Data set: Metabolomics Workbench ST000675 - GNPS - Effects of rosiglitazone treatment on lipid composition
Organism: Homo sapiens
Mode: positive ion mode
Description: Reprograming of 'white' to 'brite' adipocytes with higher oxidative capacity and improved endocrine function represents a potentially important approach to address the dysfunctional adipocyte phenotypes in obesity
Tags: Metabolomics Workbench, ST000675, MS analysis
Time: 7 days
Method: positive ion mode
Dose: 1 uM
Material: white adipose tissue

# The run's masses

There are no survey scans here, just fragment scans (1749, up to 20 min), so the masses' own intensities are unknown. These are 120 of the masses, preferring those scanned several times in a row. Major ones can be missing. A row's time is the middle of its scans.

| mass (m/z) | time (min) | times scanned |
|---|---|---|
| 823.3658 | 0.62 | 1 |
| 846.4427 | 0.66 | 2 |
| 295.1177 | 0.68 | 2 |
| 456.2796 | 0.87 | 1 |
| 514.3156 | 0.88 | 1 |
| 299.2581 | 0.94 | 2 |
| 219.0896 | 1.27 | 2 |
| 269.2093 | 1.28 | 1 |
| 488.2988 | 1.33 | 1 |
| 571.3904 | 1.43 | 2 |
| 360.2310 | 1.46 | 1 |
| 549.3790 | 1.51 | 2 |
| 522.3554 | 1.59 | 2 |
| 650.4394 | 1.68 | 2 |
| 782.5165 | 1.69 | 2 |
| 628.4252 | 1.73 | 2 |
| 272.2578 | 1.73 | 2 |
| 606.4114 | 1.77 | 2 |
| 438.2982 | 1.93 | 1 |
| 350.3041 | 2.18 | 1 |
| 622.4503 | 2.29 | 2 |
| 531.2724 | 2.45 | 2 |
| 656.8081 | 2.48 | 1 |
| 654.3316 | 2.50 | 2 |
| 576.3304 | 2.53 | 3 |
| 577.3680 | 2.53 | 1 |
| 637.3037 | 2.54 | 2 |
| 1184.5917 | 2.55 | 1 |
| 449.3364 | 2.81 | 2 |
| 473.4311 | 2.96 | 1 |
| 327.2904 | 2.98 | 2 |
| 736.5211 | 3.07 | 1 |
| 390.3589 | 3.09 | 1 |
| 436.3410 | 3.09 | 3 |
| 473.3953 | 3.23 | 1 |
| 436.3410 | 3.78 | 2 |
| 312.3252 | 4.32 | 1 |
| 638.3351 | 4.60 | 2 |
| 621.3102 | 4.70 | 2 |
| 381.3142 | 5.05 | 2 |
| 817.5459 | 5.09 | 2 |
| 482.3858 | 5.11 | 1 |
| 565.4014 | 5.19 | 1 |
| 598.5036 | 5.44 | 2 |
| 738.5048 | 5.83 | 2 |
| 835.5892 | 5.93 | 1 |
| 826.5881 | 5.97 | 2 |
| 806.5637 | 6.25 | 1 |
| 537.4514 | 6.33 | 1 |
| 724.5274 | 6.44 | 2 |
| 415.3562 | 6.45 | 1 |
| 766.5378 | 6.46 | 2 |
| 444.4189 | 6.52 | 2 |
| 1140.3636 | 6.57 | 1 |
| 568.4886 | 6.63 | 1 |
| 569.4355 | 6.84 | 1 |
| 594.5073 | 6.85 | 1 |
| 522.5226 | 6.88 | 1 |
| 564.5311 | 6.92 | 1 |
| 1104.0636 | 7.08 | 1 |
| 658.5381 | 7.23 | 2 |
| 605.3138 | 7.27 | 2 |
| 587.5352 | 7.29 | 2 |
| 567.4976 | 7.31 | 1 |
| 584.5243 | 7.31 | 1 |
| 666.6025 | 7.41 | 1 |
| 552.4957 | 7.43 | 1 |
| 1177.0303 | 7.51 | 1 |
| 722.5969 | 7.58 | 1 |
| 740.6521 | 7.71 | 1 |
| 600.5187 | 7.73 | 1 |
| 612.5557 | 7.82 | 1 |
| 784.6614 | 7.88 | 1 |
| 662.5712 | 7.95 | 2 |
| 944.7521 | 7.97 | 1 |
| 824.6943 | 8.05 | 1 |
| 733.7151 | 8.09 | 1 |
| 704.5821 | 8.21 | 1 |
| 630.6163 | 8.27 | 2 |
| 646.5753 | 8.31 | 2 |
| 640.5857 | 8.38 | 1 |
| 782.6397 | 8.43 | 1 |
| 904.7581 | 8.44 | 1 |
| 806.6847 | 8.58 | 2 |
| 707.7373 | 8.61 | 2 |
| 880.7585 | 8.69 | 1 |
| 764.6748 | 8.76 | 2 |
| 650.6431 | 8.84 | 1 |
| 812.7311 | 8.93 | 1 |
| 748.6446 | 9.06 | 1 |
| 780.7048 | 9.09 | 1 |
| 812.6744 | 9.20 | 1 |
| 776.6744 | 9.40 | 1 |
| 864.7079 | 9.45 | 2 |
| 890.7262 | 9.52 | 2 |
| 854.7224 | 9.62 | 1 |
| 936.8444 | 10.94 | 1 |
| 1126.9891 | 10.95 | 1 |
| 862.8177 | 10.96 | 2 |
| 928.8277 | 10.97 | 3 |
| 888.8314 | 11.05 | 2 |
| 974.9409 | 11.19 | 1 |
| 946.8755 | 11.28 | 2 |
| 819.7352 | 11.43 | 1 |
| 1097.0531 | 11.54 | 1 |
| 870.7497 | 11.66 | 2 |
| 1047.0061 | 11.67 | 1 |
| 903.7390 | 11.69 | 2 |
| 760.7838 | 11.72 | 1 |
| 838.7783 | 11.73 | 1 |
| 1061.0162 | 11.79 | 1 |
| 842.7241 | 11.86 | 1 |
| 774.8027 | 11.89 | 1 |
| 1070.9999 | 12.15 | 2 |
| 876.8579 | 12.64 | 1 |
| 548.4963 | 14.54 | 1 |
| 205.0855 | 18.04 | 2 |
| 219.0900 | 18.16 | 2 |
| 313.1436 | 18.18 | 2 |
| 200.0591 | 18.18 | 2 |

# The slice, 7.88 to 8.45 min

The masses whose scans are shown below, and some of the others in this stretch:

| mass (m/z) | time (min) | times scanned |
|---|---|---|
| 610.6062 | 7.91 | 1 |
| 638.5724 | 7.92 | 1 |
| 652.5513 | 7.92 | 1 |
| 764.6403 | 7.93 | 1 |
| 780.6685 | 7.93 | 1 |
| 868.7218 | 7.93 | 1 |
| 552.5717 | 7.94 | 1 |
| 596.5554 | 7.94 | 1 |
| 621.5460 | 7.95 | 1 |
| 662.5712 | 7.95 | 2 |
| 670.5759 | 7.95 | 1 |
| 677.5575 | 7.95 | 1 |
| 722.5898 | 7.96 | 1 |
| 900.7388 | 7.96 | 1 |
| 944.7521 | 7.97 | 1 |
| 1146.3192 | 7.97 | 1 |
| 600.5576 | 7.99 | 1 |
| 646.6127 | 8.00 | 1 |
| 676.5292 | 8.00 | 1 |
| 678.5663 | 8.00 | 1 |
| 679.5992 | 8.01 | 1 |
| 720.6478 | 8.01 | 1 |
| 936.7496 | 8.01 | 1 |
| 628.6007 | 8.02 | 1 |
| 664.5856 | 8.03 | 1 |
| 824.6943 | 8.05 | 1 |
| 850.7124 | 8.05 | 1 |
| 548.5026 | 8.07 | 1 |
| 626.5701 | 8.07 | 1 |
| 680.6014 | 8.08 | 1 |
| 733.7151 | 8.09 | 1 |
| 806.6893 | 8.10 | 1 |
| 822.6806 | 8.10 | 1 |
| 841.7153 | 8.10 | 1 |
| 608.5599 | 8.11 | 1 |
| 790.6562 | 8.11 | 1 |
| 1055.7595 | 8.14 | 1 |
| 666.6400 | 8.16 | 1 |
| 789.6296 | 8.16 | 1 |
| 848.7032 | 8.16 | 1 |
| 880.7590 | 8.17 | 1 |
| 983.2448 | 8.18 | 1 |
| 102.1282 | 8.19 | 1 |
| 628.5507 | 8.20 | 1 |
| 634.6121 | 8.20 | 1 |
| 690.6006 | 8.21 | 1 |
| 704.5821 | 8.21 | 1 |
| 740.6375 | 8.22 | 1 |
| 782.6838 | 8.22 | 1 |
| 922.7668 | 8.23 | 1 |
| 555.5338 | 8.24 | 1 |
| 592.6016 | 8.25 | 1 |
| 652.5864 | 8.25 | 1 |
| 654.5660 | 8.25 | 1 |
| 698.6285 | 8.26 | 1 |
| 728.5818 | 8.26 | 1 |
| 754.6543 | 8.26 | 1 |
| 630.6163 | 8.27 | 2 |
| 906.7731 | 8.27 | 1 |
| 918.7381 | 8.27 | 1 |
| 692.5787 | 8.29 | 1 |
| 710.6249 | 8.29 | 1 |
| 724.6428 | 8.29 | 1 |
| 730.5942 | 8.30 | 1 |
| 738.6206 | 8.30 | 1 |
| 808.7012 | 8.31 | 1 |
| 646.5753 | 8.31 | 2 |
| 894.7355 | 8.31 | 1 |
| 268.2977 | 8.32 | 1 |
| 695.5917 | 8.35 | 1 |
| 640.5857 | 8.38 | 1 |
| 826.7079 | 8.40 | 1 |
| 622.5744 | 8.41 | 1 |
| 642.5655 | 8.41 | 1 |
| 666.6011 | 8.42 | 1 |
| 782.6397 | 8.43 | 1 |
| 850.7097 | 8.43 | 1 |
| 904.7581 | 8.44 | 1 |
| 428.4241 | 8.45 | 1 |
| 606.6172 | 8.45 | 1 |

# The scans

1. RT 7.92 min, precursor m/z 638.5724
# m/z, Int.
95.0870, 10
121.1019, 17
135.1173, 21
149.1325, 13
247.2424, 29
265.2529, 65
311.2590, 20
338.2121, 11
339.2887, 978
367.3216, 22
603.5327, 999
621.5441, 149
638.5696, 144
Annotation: [M+NH4]+ of DG 18:1_18:1, C39H72O5 (rule-based lipid annotation). Chain lengths come from the fragments; sn-positions and double-bond positions are open.
Annotated peaks:
- 638.5696 = C39H76NO5+ precursor
- 621.5441 = C39H73O5+ loss of NH3
- 603.5327 = C39H71O4+ loss of H2O + NH3
- 339.2887 = C21H39O3+
- 265.2529 = C18H33O+

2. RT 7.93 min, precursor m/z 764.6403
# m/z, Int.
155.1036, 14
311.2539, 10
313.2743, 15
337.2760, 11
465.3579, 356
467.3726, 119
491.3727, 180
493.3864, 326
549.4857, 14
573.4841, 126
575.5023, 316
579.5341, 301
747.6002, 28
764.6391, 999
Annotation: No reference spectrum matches. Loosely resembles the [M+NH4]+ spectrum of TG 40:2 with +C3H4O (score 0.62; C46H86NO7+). Formula: undetermined.

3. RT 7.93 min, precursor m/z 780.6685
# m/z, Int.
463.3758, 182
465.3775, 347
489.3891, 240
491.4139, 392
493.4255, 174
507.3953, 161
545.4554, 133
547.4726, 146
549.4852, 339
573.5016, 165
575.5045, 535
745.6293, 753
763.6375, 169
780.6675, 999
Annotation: Ion formula probably C47H90NO7+. Class: Glycerolipids. This scan alone may not settle the call.
Annotated peaks:
- 780.6675 = C47H90NO7+ precursor
- 745.6293 = C47H85O6+ loss of H2O + NH3
- 575.5045 = C37H67O4+
- 549.4852 = C35H65O4+
- 547.4726 = C35H63O4+
- 507.3953 = C30H53NO5+•
- 493.4255 = C31H57O4+
- 465.3775 = C25H53O7+
- 463.3758 = C29H51O4+

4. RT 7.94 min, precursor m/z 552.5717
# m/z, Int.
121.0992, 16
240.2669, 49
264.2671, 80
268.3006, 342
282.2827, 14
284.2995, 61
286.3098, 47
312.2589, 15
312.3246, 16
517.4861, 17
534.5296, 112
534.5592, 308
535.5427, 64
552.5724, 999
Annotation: Likely formula C36H73NO2 ([M+H]+, ion C36H74NO2+).
Annotated peaks:
- 552.5724 = C36H74NO2+ precursor
- 535.5427 = C36H71O2+ loss of NH3
- 534.5592 = C36H72NO+ loss of H2O
- 312.3246 = C20H42NO+
- 286.3098 = C18H40NO+
- 268.3006 = C18H38N+
- 264.2671 = C18H34N+
- 240.2669 = C16H34N+

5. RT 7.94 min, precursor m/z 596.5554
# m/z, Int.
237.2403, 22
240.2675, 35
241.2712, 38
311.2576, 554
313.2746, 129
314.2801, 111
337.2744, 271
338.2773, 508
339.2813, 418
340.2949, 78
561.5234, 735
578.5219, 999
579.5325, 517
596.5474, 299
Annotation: Composition C37H74NO4+; not identified further.

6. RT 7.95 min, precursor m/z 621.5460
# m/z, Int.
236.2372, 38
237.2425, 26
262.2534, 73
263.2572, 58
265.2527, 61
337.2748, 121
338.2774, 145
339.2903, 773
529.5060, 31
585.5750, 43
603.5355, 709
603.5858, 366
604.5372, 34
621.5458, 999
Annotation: Appears at about the same time as scan 1, and together they fit one molecule, C39H72O5, as [M+NH4]+ there and [M+H]+ here. That would make the ion C39H73O5+.
Annotated peaks:
- 621.5458 = C39H73O5+ precursor
- 603.5355 = C39H71O4+ loss of H2O
- 339.2903 = C21H39O3+
- 337.2748 = C21H37O3+
- 265.2527 = C18H33O+

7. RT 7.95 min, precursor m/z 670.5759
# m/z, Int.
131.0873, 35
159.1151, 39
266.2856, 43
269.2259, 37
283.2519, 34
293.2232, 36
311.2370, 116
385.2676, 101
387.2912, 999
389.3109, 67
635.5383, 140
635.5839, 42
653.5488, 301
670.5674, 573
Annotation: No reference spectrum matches. Formula: undetermined. Losses from the precursor: NH3 to 653.5488, H2O + NH3 to 635.5383.

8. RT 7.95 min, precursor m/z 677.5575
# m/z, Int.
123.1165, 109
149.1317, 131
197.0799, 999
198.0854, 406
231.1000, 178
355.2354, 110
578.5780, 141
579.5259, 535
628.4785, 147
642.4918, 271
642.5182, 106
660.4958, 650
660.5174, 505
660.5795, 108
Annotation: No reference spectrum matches. Formula: undetermined. Small ions: 123.1165 C9H15+.

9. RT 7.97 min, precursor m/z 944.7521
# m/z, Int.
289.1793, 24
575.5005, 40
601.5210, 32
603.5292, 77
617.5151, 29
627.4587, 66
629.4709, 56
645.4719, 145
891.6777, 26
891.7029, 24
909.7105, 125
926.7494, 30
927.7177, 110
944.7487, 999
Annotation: Ion formula probably C57H102NO9+.
Annotated peaks:
- 944.7487 = C57H102NO9+ precursor
- 926.7494 = C57H100NO8+ loss of H2O
- 891.7029 = C57H95O7+ loss of 2 H2O + NH3
- 645.4719 = C39H65O7+
- 627.4587 = C39H63O6+
- 617.5151 = C39H69O5+
- 601.5210 = C39H69O4+
- 575.5005 = C37H67O4+
- 289.1793 = C18H25O3+

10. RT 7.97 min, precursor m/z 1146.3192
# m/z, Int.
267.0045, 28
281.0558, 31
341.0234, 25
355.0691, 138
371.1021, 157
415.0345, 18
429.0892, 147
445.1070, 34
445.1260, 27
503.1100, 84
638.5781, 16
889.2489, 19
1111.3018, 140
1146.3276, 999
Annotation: Likely siloxane background ion.

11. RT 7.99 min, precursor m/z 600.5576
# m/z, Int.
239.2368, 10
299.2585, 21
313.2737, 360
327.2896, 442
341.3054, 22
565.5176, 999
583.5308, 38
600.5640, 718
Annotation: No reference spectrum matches. Candidate ion formulas, none certain: C36H74NO5+, score 0.62. If C36H74NO5+: fragments: 565.5176 C36H69O4+, 327.2896 C20H39O3+, 313.2737 C19H37O3+.

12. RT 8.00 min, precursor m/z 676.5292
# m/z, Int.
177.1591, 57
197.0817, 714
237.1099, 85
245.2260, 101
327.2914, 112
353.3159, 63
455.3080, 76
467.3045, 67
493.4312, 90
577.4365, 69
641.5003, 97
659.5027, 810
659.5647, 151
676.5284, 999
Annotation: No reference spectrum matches. Formula: undetermined. Losses from the precursor: NH3 to 659.5027.

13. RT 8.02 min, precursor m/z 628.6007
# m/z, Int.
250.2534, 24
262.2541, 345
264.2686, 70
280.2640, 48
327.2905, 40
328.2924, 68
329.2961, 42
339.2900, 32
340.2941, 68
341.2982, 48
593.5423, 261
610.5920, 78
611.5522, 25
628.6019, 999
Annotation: Tentatively the lipid Cer 42:3;O2 (C42H79NO3, [M+H-H2O]+).
Annotated peaks:
- 628.6019 = C42H78NO2+ precursor
- 610.5920 = C42H76NO+ loss of H2O
- 327.2905 = C23H37N+•
- 280.2640 = C18H34NO+
- 264.2686 = C18H34N+
- 262.2541 = C18H32N+
- 250.2534 = C17H32N+

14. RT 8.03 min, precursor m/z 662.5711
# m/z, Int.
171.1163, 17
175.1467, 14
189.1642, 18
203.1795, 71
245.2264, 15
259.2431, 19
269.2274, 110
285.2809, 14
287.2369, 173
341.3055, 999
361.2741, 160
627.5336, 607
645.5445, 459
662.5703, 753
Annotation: Level 3: DG 18:0_20:4 | C41H72O5 | [M+NH4]+. Double-bond positions are not determined.
Annotated peaks:
- 662.5703 = C41H76NO5+ precursor
- 645.5445 = C41H73O5+ loss of NH3
- 627.5336 = C41H71O4+ loss of H2O + NH3
- 361.2741 = C23H37O3+
- 341.3055 = C21H41O3+
- 287.2369 = C20H31O+
- 269.2274 = C20H29+
- 203.1795 = C15H23+

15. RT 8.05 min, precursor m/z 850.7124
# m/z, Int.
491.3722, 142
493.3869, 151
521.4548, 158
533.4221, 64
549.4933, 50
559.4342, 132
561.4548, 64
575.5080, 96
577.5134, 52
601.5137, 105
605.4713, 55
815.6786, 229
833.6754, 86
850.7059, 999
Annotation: Ion formula probably C51H96NO8+. This scan alone may not settle the call.
Annotated peaks:
- 850.7059 = C51H96NO8+ precursor
- 815.6786 = C51H91O7+ loss of H2O + NH3
- 561.4548 = C35H61O5+
- 533.4221 = C33H57O5+
- 521.4548 = C33H61O4+
- 493.3869 = C30H53O5+
- 491.3722 = C30H51O5+

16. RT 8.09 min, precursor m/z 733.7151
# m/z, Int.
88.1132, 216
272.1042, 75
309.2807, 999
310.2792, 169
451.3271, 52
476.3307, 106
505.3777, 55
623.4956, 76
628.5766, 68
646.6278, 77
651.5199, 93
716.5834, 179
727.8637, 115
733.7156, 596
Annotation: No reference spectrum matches. Candidate ion formulas, none certain: C47H93N2O3+, score 0.13. Small ions: 88.1132 C5H14N+.

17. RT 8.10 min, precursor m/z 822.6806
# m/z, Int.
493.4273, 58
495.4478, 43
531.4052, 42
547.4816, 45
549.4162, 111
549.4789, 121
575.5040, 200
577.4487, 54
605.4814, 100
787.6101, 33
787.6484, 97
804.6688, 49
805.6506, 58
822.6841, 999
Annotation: Composition C49H92NO8+; not identified further. Class: Glycerolipids.
Annotated peaks:
- 822.6841 = C49H92NO8+ precursor
- 805.6506 = C49H89O8+ loss of NH3
- 804.6688 = C49H90NO7+ loss of H2O
- 787.6484 = C49H87O7+ loss of H2O + NH3
- 605.4814 = C37H65O6+
- 577.4487 = C35H61O6+
- 575.5040 = C37H67O4+
- 549.4789 = C34H63NO4+•
- 549.4162 = C33H57O6+
- 493.4273 = C31H57O4+

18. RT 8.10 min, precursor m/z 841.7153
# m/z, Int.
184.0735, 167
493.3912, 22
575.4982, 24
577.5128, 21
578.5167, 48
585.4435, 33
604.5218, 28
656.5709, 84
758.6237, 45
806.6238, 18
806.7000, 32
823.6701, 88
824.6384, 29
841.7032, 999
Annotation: [M+H]+ of SM 44:2;O2, C49H97N2O6P (rule-based lipid annotation).
Annotated peaks:
- 806.7000 = C49H95N2O4P+•
- 656.5709 = C39H79NO4P+
- 184.0735 = C5H15NO4P+

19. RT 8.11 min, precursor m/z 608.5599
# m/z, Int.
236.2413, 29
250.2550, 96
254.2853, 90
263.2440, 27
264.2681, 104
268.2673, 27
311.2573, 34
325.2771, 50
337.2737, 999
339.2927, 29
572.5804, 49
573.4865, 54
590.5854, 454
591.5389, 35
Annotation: Composition C38H74NO4+; not identified further. Another ion of the same compound would help confirm this.
Annotated peaks:
- 337.2737 = C21H37O3+
- 264.2681 = C18H34N+
- 254.2853 = C17H36N+

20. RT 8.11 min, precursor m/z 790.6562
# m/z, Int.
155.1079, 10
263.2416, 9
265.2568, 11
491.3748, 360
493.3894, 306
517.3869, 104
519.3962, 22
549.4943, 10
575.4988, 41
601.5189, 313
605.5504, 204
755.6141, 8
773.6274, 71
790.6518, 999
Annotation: Ion formula probably C48H88NO7+.
Annotated peaks:
- 790.6518 = C48H88NO7+ precursor
- 773.6274 = C48H85O7+ loss of NH3
- 605.5504 = C39H73O4+
- 601.5189 = C39H69O4+
- 517.3869 = C32H53O5+
- 493.3894 = C30H53O5+
- 491.3748 = C30H51O5+

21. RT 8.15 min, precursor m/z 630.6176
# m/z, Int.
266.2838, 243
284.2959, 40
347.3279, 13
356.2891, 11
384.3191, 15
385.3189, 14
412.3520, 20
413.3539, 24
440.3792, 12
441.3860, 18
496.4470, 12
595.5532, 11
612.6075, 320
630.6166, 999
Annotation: [M+H]+ of C42H79NO2; probably N-(3-hydroxyoctadec-4-en-2-yl)tetracosa-2,4-dienamide, CCCCCCCCCCCCCC=CC(O)C(C)NC(=O)C=CC=CCCCCCCCCCCCCCCCCCCC or a near isomer.
Annotated peaks:
- 630.6166 = C42H80NO2+ precursor
- 612.6075 = C42H78NO+ loss of H2O
- 284.2959 = C18H38NO+
- 266.2838 = C18H36N+

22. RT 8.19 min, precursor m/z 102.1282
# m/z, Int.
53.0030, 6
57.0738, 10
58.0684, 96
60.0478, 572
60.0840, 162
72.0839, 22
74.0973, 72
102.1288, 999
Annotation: Likely formula C6H15N ([M+H]+, ion C6H16N+).

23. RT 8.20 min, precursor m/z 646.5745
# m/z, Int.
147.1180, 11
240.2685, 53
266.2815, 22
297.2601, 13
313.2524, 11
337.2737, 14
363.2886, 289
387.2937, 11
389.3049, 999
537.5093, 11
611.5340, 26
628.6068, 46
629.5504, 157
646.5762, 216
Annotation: Ion formula probably C41H76NO4+.
Annotated peaks:
- 646.5762 = C41H76NO4+ precursor
- 629.5504 = C41H73O4+ loss of NH3
- 389.3049 = C25H41O3+
- 363.2886 = C23H39O3+
- 240.2685 = C16H34N+

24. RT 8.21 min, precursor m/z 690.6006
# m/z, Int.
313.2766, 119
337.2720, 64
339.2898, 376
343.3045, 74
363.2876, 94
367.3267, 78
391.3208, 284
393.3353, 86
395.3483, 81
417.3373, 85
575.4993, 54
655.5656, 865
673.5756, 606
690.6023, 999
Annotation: [M+NH4]+ of DG 18:1_22:3, C43H76O5 (rule-based lipid annotation).
Annotated peaks:
- 690.6023 = C43H80NO5+ precursor
- 673.5756 = C43H77O5+ loss of NH3
- 655.5656 = C43H75O4+ loss of H2O + NH3
- 575.4993 = C37H67O4+
- 417.3373 = C27H45O3+
- 393.3353 = C25H45O3+
- 391.3208 = C25H43O3+
- 363.2876 = C23H39O3+
- 339.2898 = C21H39O3+
- 337.2720 = C21H37O3+
- 313.2766 = C22H35N+•

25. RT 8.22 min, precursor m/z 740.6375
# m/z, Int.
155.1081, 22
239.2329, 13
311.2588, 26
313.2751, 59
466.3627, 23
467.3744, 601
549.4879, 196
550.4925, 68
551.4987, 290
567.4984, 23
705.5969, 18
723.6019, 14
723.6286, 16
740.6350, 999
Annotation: Ion formula probably C44H86NO7+.
Annotated peaks:
- 740.6350 = C44H86NO7+ precursor
- 549.4879 = C35H65O4+
- 467.3744 = C28H51O5+
- 313.2751 = C19H37O3+
- 311.2588 = C19H35O3+

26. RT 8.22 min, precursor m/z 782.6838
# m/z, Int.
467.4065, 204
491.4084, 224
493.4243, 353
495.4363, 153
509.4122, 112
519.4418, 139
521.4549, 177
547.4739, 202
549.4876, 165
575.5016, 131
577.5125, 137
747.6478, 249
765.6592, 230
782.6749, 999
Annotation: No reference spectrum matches. Formula: undetermined. Losses from the precursor: NH3 to 765.6592, H2O + NH3 to 747.6478.

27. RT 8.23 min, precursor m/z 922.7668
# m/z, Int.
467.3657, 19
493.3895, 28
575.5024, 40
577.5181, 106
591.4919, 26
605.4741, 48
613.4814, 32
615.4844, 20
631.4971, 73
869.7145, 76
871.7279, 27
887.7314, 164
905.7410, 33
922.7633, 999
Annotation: Ion formula probably C55H104NO9+. This scan alone may not settle the call.
Annotated peaks:
- 922.7633 = C55H104NO9+ precursor
- 905.7410 = C55H101O9+ loss of NH3
- 887.7314 = C55H99O8+ loss of H2O + NH3
- 871.7279 = C54H97NO7+•
- 615.4844 = C35H67O8+
- 605.4741 = C37H65O6+
- 577.5181 = C37H69O4+
- 575.5024 = C37H67O4+
- 493.3895 = C30H53O5+
- 467.3657 = C35H47+

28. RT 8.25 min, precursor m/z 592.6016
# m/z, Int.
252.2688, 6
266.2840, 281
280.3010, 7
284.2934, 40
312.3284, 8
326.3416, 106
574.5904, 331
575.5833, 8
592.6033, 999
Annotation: Composition C39H78NO2+; not identified further. Class: Sphingolipids.
Annotated peaks:
- 592.6033 = C39H78NO2+ precursor
- 574.5904 = C39H76NO+ loss of H2O
- 326.3416 = C21H44NO+
- 284.2934 = C18H38NO+
- 266.2840 = C18H36N+

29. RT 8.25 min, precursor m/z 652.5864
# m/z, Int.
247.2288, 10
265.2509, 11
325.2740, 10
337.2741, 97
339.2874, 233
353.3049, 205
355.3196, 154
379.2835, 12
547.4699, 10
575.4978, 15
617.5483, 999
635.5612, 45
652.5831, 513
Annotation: DG 37:2, C40H74O5, [M+NH4]+; diacylglycerol by its class-specific fragments.
Annotated peaks:
- 652.5831 = C40H78NO5+ precursor
- 635.5612 = C40H75O5+ loss of NH3
- 617.5483 = C40H73O4+ loss of H2O + NH3
- 355.3196 = C22H43O3+
- 353.3049 = C22H41O3+
- 339.2874 = C21H39O3+
- 337.2741 = C21H37O3+

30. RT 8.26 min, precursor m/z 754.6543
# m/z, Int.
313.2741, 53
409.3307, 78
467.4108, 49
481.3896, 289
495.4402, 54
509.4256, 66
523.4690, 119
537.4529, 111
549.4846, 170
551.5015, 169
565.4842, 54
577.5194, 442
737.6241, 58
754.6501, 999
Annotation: Ion formula probably C45H88NO7+.
Annotated peaks:
- 754.6501 = C45H88NO7+ precursor
- 737.6241 = C45H85O7+ loss of NH3
- 577.5194 = C37H69O4+
- 565.4842 = C35H65O5+
- 551.5015 = C35H67O4+
- 549.4846 = C35H65O4+
- 537.4529 = C33H61O5+
- 523.4690 = C33H63O4+
- 495.4402 = C31H59O4+
- 481.3896 = C29H53O5+
- 467.4108 = C29H55O4+
- 409.3307 = C25H45O4+
- 313.2741 = C19H37O3+

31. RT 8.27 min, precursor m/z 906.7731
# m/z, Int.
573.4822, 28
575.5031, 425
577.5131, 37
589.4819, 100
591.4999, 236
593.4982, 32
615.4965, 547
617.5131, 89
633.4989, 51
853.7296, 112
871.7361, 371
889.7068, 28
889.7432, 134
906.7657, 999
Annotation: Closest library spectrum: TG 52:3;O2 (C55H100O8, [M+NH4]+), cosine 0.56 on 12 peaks; too weak to name it. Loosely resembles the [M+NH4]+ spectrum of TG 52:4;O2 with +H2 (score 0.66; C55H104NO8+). Formula: undetermined. Losses from the precursor: H2O + NH3 to 871.7361.

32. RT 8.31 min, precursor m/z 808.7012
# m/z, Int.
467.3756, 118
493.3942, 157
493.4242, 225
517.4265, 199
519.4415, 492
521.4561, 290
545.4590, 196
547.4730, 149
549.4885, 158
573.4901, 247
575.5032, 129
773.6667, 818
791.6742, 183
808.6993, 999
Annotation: Ion formula probably C49H94NO7+.
Annotated peaks:
- 808.6993 = C49H94NO7+ precursor
- 791.6742 = C49H91O7+ loss of NH3
- 773.6667 = C49H89O6+ loss of H2O + NH3
- 575.5032 = C37H67O4+
- 549.4885 = C35H65O4+
- 547.4730 = C35H63O4+
- 521.4561 = C33H61O4+
- 519.4415 = C33H59O4+
- 493.4242 = C31H57O4+
- 467.3756 = C28H51O5+

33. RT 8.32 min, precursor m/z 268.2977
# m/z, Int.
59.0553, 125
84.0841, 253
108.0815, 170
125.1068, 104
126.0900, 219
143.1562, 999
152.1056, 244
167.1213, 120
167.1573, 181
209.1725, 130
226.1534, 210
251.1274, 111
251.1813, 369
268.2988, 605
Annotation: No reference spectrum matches. Formula: undetermined.

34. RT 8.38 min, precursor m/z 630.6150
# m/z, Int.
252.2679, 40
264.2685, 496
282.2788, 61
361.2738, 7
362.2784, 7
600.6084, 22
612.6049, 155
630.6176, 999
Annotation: Composition C42H80NO2+; not identified further. Class: Sphingolipids.
Annotated peaks:
- 630.6176 = C42H80NO2+ precursor
- 612.6049 = C42H78NO+ loss of H2O
- 600.6084 = C41H78NO+ loss of CH2O
- 282.2788 = C18H36NO+
- 264.2685 = C18H34N+
- 252.2679 = C17H34N+

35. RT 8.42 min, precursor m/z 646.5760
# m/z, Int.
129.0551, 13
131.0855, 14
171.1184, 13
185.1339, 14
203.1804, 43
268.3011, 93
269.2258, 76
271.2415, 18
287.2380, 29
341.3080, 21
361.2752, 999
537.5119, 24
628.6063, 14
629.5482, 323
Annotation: Ion formula probably C41H76NO4+.
Annotated peaks:
- 629.5482 = C41H73O4+ loss of NH3
- 361.2752 = C23H37O3+
- 269.2258 = C20H29+
- 268.3011 = C18H38N+
- 203.1804 = C15H23+

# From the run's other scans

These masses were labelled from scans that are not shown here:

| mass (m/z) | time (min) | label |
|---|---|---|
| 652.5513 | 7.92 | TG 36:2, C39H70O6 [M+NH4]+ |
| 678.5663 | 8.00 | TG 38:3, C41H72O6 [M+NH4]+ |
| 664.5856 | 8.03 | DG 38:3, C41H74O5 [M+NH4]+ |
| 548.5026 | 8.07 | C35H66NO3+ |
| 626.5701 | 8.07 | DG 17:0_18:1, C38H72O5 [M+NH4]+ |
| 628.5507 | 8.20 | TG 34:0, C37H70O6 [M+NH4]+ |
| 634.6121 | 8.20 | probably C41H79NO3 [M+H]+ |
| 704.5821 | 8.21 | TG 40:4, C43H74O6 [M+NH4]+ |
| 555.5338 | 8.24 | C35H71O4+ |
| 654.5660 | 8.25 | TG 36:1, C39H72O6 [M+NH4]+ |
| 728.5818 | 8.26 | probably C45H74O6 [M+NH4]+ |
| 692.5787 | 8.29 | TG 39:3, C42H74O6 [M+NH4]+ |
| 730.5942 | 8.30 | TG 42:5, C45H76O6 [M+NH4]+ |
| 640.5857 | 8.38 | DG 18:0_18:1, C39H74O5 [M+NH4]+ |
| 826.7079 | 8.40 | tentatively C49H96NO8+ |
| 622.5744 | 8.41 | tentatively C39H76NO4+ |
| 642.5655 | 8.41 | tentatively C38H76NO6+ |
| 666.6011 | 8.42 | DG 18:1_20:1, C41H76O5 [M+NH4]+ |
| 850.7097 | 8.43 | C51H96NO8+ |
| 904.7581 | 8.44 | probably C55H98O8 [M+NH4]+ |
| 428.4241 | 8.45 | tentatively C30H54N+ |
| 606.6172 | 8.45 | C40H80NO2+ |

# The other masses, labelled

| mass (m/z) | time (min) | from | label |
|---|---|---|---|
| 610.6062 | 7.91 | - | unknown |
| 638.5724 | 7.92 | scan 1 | DG 18:1_18:1, C39H72O5 [M+NH4]+ |
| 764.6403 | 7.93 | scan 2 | unknown |
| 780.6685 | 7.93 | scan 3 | tentatively C47H90NO7+ |
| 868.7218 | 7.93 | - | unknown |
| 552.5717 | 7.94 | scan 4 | probably C36H73NO2 [M+H]+ |
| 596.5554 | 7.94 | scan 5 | probably C37H74NO4+ |
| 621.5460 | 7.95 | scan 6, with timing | probably [M+H]+ of the molecule that gives 638.5724 (DG 18:1_18:1) |
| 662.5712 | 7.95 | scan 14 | DG 18:0_20:4, C41H72O5 [M+NH4]+ |
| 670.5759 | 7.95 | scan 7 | unknown |
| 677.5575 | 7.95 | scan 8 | unknown |
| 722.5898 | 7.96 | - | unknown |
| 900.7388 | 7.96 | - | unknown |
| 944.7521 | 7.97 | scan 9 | tentatively C57H102NO9+ |
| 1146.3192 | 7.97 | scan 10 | probably a siloxane background ion |
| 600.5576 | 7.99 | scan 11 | unknown |
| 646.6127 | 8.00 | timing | probably [M+H]+ of the molecule that gives 628.6007 (tentatively Cer 42:3;O2) |
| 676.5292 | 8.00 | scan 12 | unknown |
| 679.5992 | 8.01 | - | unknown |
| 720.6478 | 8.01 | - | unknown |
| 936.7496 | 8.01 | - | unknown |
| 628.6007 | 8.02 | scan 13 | tentatively Cer 42:3;O2, C42H79NO3 [M+H-H2O]+ |
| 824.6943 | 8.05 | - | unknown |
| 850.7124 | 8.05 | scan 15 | tentatively C51H96NO8+ |
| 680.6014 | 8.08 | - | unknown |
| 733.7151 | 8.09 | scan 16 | unknown |
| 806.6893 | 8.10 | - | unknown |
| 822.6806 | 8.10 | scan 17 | C49H92NO8+ |
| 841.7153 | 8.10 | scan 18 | SM 44:2;O2, C49H97N2O6P [M+H]+ |
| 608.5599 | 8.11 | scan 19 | probably C38H74NO4+ |
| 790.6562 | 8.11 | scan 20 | tentatively C48H88NO7+ |
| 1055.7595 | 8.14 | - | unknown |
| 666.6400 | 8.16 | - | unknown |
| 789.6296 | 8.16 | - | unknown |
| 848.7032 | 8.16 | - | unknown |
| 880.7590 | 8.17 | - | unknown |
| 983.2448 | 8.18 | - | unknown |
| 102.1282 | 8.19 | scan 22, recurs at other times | probably C6H15N [M+H]+ (perhaps background, or a peak's tail) |
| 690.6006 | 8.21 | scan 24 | DG 18:1_22:3, C43H76O5 [M+NH4]+ |
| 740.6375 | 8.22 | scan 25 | tentatively C44H86NO7+ |
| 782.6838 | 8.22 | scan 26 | unknown |
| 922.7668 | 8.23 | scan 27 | tentatively C55H104NO9+ |
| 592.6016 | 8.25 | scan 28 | C39H78NO2+ |
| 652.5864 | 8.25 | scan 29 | DG 37:2, C40H74O5 [M+NH4]+ |
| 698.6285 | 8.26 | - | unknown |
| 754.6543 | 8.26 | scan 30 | tentatively C45H88NO7+ |
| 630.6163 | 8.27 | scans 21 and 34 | likely N-(3-hydroxyoctadec-4-en-2-yl)tetracosa-2,4-dienamide or an isomer, C42H79NO2 [M+H]+ |
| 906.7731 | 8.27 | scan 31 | unknown |
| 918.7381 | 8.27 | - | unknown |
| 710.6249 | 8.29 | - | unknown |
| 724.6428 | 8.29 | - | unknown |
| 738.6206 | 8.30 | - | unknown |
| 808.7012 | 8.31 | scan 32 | tentatively C49H94NO7+ |
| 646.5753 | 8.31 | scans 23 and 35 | tentatively C41H76NO4+ |
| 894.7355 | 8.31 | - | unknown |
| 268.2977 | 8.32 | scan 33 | unknown |
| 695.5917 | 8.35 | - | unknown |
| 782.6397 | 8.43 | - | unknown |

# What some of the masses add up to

- At 7.92 min, 2 masses probably come from one molecule, DG 18:1_18:1 (C39H72O5): 638.5724 [M+NH4]+ and 621.5460 [M+H]+.
- At 8.02 min, 2 masses probably come from one molecule, tentatively Cer 42:3;O2 (C42H79NO3): 628.6007 [M+H-H2O]+ and 646.6127 [M+H]+.